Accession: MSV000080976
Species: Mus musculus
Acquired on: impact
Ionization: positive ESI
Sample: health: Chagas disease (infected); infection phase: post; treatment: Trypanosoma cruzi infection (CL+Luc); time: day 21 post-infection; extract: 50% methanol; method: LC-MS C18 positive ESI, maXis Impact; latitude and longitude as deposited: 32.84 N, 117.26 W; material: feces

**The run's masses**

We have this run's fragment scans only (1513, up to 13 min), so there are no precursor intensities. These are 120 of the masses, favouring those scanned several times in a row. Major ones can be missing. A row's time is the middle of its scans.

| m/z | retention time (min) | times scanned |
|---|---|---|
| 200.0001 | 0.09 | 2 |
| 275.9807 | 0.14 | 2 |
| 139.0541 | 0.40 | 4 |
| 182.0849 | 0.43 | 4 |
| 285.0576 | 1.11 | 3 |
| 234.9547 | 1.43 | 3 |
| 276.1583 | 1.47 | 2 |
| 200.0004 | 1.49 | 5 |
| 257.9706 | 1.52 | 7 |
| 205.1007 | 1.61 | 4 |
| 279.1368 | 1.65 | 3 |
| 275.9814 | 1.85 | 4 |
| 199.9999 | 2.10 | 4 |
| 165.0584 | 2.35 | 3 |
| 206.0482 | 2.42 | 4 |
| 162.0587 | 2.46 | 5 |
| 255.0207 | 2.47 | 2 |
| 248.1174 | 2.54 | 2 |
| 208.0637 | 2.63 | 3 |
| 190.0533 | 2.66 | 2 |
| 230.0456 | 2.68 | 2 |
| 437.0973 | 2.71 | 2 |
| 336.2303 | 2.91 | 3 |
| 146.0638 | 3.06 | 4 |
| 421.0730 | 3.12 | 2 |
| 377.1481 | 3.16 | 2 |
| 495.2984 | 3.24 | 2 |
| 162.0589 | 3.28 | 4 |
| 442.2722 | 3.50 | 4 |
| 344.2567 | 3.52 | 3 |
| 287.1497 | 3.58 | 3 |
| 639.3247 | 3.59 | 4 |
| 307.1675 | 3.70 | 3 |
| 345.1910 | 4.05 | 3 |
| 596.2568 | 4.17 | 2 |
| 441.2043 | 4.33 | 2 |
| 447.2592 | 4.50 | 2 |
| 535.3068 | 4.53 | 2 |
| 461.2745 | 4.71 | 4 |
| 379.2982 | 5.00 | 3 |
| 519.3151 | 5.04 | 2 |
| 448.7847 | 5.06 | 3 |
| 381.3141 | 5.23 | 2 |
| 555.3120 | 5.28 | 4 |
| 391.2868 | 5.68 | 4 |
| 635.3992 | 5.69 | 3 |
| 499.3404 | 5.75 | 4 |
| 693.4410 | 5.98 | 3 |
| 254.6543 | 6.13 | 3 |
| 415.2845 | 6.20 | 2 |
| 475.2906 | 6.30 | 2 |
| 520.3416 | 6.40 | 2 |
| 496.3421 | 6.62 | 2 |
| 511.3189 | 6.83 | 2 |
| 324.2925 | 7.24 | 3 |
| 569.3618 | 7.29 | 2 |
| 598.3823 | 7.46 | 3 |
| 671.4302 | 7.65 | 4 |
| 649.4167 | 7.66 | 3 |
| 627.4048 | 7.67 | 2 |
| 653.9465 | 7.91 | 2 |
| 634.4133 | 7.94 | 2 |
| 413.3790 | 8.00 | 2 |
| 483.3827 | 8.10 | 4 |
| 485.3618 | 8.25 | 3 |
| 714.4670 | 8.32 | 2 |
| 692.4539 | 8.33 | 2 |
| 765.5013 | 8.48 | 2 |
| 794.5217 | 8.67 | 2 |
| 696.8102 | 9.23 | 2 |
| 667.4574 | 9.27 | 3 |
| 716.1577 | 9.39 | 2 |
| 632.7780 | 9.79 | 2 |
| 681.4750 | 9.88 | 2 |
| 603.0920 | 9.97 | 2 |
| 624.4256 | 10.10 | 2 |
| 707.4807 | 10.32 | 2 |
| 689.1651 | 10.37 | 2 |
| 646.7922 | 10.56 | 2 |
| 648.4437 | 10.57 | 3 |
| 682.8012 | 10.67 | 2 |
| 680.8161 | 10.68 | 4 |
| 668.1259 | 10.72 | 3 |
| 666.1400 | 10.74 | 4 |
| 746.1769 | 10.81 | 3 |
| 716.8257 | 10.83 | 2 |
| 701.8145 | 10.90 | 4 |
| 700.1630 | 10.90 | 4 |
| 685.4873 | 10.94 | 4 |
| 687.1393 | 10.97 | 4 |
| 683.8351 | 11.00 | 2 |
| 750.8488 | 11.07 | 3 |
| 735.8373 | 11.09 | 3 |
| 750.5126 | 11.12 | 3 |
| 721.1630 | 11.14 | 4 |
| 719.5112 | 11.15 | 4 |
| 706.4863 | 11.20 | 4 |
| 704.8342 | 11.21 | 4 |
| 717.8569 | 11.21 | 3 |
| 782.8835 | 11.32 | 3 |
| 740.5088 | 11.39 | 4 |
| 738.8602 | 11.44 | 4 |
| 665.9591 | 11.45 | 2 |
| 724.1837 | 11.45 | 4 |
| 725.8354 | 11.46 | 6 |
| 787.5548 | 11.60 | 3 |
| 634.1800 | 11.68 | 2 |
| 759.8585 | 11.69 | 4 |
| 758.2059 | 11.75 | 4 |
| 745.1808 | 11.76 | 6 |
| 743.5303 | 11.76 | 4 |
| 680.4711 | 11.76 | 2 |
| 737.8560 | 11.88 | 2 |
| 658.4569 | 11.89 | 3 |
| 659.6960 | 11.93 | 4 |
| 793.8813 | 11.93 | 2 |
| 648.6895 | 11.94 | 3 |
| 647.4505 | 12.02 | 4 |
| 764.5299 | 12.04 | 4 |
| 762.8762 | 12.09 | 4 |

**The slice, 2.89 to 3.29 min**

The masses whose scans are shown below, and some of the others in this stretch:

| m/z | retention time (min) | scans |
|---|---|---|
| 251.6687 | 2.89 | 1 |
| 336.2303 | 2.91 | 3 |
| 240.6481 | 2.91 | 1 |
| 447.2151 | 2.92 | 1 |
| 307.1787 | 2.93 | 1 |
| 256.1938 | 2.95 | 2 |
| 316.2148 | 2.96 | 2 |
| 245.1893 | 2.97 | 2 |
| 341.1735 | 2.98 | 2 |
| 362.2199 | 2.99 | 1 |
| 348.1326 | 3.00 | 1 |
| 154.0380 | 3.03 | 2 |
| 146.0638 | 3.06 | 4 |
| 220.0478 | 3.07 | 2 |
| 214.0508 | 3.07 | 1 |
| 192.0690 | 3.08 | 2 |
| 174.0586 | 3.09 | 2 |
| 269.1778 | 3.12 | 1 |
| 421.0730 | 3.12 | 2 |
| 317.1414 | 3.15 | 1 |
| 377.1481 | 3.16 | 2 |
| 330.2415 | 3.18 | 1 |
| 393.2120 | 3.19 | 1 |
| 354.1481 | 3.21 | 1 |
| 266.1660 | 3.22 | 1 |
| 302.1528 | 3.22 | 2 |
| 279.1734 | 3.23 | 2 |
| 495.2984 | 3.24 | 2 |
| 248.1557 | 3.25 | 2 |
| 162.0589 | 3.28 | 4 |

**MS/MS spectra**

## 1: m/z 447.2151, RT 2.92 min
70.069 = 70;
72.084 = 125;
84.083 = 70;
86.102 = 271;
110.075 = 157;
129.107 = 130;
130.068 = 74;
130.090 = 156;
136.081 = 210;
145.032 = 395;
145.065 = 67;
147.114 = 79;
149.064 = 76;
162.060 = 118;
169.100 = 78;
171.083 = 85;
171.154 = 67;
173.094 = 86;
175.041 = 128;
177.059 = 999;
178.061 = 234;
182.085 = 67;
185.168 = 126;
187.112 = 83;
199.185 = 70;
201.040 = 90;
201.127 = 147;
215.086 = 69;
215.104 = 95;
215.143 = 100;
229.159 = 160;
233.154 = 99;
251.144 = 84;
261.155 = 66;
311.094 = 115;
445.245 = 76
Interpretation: No confident formula. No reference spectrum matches.

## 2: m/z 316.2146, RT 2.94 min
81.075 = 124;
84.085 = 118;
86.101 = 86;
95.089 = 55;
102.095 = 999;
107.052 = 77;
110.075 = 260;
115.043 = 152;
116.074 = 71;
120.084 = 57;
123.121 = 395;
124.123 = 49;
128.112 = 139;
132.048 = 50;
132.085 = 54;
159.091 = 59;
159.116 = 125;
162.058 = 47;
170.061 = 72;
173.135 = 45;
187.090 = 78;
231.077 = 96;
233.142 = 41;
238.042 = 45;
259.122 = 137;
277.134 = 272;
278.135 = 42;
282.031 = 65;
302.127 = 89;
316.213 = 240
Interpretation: Tentative composition C16H30NO5+. This scan alone may not settle the call. Some main peaks are unassigned, so the spectrum may be mixed.

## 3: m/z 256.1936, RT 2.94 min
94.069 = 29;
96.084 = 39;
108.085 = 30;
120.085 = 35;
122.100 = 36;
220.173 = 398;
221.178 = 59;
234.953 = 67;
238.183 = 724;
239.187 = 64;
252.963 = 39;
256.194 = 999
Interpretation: C14H26NO3+; most likely C14H25NO3 as [M+H]+. No structure assigned. This scan alone may not settle the call.
Fragment ions:
- 220.173: C14H22NO+ (2 H2O lost)
- 238.183: C14H24NO2+ (H2O lost)
- 256.194: precursor

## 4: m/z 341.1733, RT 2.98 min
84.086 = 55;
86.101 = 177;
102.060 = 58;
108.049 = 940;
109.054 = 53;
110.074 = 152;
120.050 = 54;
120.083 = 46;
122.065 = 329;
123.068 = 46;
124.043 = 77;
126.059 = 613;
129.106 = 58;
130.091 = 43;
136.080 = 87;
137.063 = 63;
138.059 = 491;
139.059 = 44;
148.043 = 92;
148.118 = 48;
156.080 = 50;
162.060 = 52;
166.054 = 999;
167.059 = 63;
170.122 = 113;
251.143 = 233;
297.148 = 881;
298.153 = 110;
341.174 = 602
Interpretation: Reads as metal adduct ion.

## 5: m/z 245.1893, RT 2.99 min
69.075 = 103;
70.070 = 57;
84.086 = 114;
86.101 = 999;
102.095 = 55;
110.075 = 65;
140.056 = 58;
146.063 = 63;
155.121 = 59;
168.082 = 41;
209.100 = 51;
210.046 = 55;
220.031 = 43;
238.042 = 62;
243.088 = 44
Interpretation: Tentative composition C12H25N2O3+. This scan alone may not settle the call. Some main peaks are unassigned, so the spectrum may be mixed.

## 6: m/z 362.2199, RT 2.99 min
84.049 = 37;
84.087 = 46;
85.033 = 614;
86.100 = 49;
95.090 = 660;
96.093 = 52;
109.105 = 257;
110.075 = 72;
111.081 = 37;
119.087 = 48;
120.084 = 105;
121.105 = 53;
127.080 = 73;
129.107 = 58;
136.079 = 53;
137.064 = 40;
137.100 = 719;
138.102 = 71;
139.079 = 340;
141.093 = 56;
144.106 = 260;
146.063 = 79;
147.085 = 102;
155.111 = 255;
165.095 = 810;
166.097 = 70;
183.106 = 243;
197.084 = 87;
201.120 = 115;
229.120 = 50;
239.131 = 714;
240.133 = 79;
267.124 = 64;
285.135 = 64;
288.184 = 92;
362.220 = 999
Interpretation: Tentative composition C17H32NO7+. Some main peaks are unassigned, so the spectrum may be mixed.

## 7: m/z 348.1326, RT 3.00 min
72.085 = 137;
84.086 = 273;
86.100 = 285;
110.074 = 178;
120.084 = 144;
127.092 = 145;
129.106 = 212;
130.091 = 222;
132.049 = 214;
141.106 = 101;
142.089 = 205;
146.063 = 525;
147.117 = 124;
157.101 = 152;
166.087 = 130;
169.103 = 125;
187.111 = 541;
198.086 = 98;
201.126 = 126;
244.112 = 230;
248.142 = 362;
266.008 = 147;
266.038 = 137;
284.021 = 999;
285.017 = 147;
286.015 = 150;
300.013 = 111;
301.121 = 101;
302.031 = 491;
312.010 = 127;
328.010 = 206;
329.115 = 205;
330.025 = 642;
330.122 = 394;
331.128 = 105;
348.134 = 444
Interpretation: Precursor loses H2O to 330.122. No confident formula. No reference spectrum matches.

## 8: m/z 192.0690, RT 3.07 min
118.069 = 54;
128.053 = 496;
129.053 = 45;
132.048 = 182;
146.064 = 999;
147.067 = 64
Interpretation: Tentatively N-acetyl-dl-methionine, CSCCC(NC(C)=O)C(=O)O (C7H13NO3S, [M+H]+). Likely class: Carboxylic acids and derivatives.
Ranked candidates for C7H13NO3S [M+H]+:
- N-acetyl-dl-methionine, CSCCC(NC(C)=O)C(=O)O: 52%
- CC(=O)CNC(CCS)C(=O)O: 5%
- not listed: 43%
Fragment ions:
- 118.069: C5H12NS+ (C2H2O3 lost)
- 128.053: C6H10NS+ (CH2O2 + H2O lost)
- 132.048: C5H10NOS+ (C2H4O2 lost)
- 146.064: C6H12NOS+ (CH2O2 lost)

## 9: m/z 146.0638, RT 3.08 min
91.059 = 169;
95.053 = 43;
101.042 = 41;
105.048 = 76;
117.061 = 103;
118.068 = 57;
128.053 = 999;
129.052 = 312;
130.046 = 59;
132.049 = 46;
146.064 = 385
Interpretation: C6H12NOS+; most likely C6H11NOS as [M+H]+. No structure assigned. This scan alone may not settle the call.
Fragment ions:
- 91.059: C4H11S+ (C2HNO lost)
- 101.042: C5H9S+ (CH3NO lost)
- 128.053: C6H10NS+ (H2O lost)
- 132.049: C5H10NOS+ (CH2 lost)
- 146.064: precursor

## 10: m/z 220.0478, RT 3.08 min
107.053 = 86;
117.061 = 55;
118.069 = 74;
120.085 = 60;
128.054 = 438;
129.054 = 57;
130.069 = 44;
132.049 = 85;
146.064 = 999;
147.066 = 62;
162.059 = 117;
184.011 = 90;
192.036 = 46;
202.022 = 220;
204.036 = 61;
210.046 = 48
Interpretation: Formula candidates: C8H14NO2S2+, score 0.30. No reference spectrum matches.

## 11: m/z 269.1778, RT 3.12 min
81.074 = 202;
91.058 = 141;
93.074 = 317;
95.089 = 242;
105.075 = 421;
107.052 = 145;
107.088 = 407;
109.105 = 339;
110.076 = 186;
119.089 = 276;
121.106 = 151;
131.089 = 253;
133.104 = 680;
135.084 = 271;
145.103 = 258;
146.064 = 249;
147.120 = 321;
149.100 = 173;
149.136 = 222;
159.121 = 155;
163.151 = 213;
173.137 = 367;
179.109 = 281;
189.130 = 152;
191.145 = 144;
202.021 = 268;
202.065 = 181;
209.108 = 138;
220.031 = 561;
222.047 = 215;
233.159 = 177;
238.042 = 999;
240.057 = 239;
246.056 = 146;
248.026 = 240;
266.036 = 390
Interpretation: Tentative composition C15H25O4+. This scan alone may not settle the call. Some main peaks are unassigned, so the spectrum may be mixed.

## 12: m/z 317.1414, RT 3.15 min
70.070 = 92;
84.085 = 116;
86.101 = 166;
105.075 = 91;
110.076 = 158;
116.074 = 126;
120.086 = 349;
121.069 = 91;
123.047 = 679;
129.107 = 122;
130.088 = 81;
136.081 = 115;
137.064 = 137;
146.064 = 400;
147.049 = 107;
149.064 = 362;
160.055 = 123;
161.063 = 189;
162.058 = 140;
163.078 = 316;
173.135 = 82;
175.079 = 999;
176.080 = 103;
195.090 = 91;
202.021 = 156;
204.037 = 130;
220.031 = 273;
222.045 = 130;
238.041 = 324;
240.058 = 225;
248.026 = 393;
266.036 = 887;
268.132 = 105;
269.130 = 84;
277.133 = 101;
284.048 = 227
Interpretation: Tentative composition C18H21O5+. This scan alone may not settle the call. Some main peaks are unassigned, so the spectrum may be mixed.

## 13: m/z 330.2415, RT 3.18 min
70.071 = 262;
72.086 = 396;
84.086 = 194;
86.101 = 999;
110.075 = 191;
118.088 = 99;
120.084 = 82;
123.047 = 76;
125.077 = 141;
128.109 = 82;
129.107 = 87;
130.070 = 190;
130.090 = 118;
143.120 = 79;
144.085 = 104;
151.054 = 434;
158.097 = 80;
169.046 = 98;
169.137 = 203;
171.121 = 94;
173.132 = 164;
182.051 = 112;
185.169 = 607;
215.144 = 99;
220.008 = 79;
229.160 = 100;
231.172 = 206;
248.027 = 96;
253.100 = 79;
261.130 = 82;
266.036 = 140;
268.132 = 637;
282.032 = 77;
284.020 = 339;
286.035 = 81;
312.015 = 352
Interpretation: Tentative composition C16H32N3O4+. This scan alone may not settle the call. Some main peaks are unassigned, so the spectrum may be mixed.

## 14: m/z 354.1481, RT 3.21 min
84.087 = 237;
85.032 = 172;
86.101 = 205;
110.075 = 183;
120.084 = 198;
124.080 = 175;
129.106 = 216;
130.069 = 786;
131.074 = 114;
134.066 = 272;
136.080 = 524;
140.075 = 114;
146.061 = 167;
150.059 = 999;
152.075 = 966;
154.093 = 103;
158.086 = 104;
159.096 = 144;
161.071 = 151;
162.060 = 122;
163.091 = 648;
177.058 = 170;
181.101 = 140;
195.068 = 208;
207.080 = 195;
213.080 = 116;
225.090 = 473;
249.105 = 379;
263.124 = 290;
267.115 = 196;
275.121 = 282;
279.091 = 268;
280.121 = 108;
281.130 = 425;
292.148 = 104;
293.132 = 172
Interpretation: Tentative composition C19H20N3O4+. Some main peaks are unassigned, so the spectrum may be mixed.

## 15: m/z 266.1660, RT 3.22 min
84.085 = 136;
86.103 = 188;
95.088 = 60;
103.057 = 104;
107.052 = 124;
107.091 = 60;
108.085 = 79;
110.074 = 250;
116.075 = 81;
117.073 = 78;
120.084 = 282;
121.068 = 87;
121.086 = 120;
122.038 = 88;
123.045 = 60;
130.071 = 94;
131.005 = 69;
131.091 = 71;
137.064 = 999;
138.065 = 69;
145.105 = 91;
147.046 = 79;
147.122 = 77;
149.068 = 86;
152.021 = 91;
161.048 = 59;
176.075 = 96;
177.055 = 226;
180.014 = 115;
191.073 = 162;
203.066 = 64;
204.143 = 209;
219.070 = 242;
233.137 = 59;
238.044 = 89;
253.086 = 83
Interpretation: Precursor loses C6H12O6 to 86.103. No confident formula. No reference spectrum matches.

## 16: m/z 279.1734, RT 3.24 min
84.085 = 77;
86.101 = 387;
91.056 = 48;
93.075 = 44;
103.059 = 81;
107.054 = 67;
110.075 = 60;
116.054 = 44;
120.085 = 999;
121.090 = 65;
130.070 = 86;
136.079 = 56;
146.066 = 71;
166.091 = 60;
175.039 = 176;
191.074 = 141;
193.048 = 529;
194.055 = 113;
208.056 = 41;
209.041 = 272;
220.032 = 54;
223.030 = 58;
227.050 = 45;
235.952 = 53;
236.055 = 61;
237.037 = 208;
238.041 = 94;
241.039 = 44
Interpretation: Ion formula C15H23N2O3+; adduct and structure open. This scan alone may not settle the call. Some main peaks are unassigned, so the spectrum may be mixed.

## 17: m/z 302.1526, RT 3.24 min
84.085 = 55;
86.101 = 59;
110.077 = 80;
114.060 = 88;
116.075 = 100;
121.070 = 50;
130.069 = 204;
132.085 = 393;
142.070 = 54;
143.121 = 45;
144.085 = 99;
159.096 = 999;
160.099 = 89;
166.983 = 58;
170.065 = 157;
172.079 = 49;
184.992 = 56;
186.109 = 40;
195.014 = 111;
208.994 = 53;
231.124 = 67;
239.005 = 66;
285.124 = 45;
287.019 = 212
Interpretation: Tentative composition C16H20N3O3+. This scan alone may not settle the call. Some main peaks are unassigned, so the spectrum may be mixed.

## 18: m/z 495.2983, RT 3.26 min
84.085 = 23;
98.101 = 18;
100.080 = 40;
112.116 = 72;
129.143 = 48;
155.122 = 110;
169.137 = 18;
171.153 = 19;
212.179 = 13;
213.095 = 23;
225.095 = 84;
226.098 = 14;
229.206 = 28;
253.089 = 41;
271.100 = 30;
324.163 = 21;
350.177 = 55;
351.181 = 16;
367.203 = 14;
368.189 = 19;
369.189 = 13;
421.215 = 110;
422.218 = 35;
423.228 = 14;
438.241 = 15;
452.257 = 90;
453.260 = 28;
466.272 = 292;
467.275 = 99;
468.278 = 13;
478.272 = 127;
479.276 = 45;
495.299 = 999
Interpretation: C28H39N4O4+; most likely C28H38N4O4 as [M+H]+. No structure assigned. Likely class: Macrolactams.
Ranked candidates for C28H38N4O4 [M+H]+:
- O=C1CC2NCCCNCCCCN(CCCN1)C(=O)CCc1ccc(O)c(c1)Oc1ccc2cc1 (in silico): 17%
- not listed: 83%
Fragment ions:
- 225.095: C15H13O2+
- 253.089: C16H13O3+
- 324.163: C20H22NO3+
- 350.177: C22H24NO3+
- 367.203: C22H27N2O3+
- 368.189: C22H26NO4+
- 369.189: C26H25O2+
- 421.215: C25H29N2O4+ (C3H10N2 lost)
- 423.228: C25H31N2O4+ (C3H8N2 lost)
- 438.241: C25H32N3O4+ (C3H7N lost)
- 452.257: C26H34N3O4+ (C2H5N lost)
- 466.272: C27H36N3O4+ (CH3N lost)
- 478.272: C28H36N3O4+ (NH3 lost)
- 495.299: precursor

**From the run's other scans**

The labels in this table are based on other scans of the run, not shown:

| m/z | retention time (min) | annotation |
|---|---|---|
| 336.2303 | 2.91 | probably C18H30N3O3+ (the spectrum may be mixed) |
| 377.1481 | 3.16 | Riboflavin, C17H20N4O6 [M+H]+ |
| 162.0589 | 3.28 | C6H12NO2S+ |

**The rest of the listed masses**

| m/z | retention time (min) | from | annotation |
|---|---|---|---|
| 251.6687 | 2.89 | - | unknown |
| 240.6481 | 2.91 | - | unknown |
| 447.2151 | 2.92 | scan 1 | unknown |
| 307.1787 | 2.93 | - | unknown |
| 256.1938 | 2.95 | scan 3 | probably C14H25NO3 [M+H]+ |
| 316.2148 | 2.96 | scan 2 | tentatively C16H30NO5+ (the spectrum may be mixed) |
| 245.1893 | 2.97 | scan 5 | tentatively C12H25N2O3+ (the spectrum may be mixed) |
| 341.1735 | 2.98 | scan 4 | probably a metal adduct ion |
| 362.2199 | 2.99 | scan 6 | tentatively C17H32NO7+ (the spectrum may be mixed) |
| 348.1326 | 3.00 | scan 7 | unknown |
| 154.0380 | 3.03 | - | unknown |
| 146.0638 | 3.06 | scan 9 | probably C6H11NOS [M+H]+ |
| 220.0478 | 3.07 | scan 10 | unknown |
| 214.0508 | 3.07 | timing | probably [M+Na]+ of the molecule that gives 192.0690 (tentatively N-acetyl-dl-methionine) |
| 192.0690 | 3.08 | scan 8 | tentatively N-acetyl-dl-methionine, C7H13NO3S [M+H]+ |
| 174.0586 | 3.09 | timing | probably [M+H-H2O]+ of the molecule that gives 192.0690 (tentatively N-acetyl-dl-methionine) |
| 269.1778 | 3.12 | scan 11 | tentatively C15H25O4+ (the spectrum may be mixed) |
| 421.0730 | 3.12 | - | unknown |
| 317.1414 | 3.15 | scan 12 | tentatively C18H21O5+ (the spectrum may be mixed) |
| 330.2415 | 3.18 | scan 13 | tentatively C16H32N3O4+ (the spectrum may be mixed) |
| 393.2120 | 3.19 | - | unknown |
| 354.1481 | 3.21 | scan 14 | tentatively C19H20N3O4+ (the spectrum may be mixed) |
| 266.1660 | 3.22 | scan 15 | unknown |
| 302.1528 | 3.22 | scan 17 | tentatively C16H20N3O3+ (the spectrum may be mixed) |
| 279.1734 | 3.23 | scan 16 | probably C15H23N2O3+ (the spectrum may be mixed) |
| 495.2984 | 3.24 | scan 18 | probably C28H38N4O4 [M+H]+ |
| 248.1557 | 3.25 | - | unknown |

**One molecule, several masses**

- At 3.08 min, 3 masses probably come from one molecule, tentatively N-acetyl-dl-methionine (C7H13NO3S): 192.0690 [M+H]+, 214.0508 [M+Na]+ and 174.0586 [M+H-H2O]+.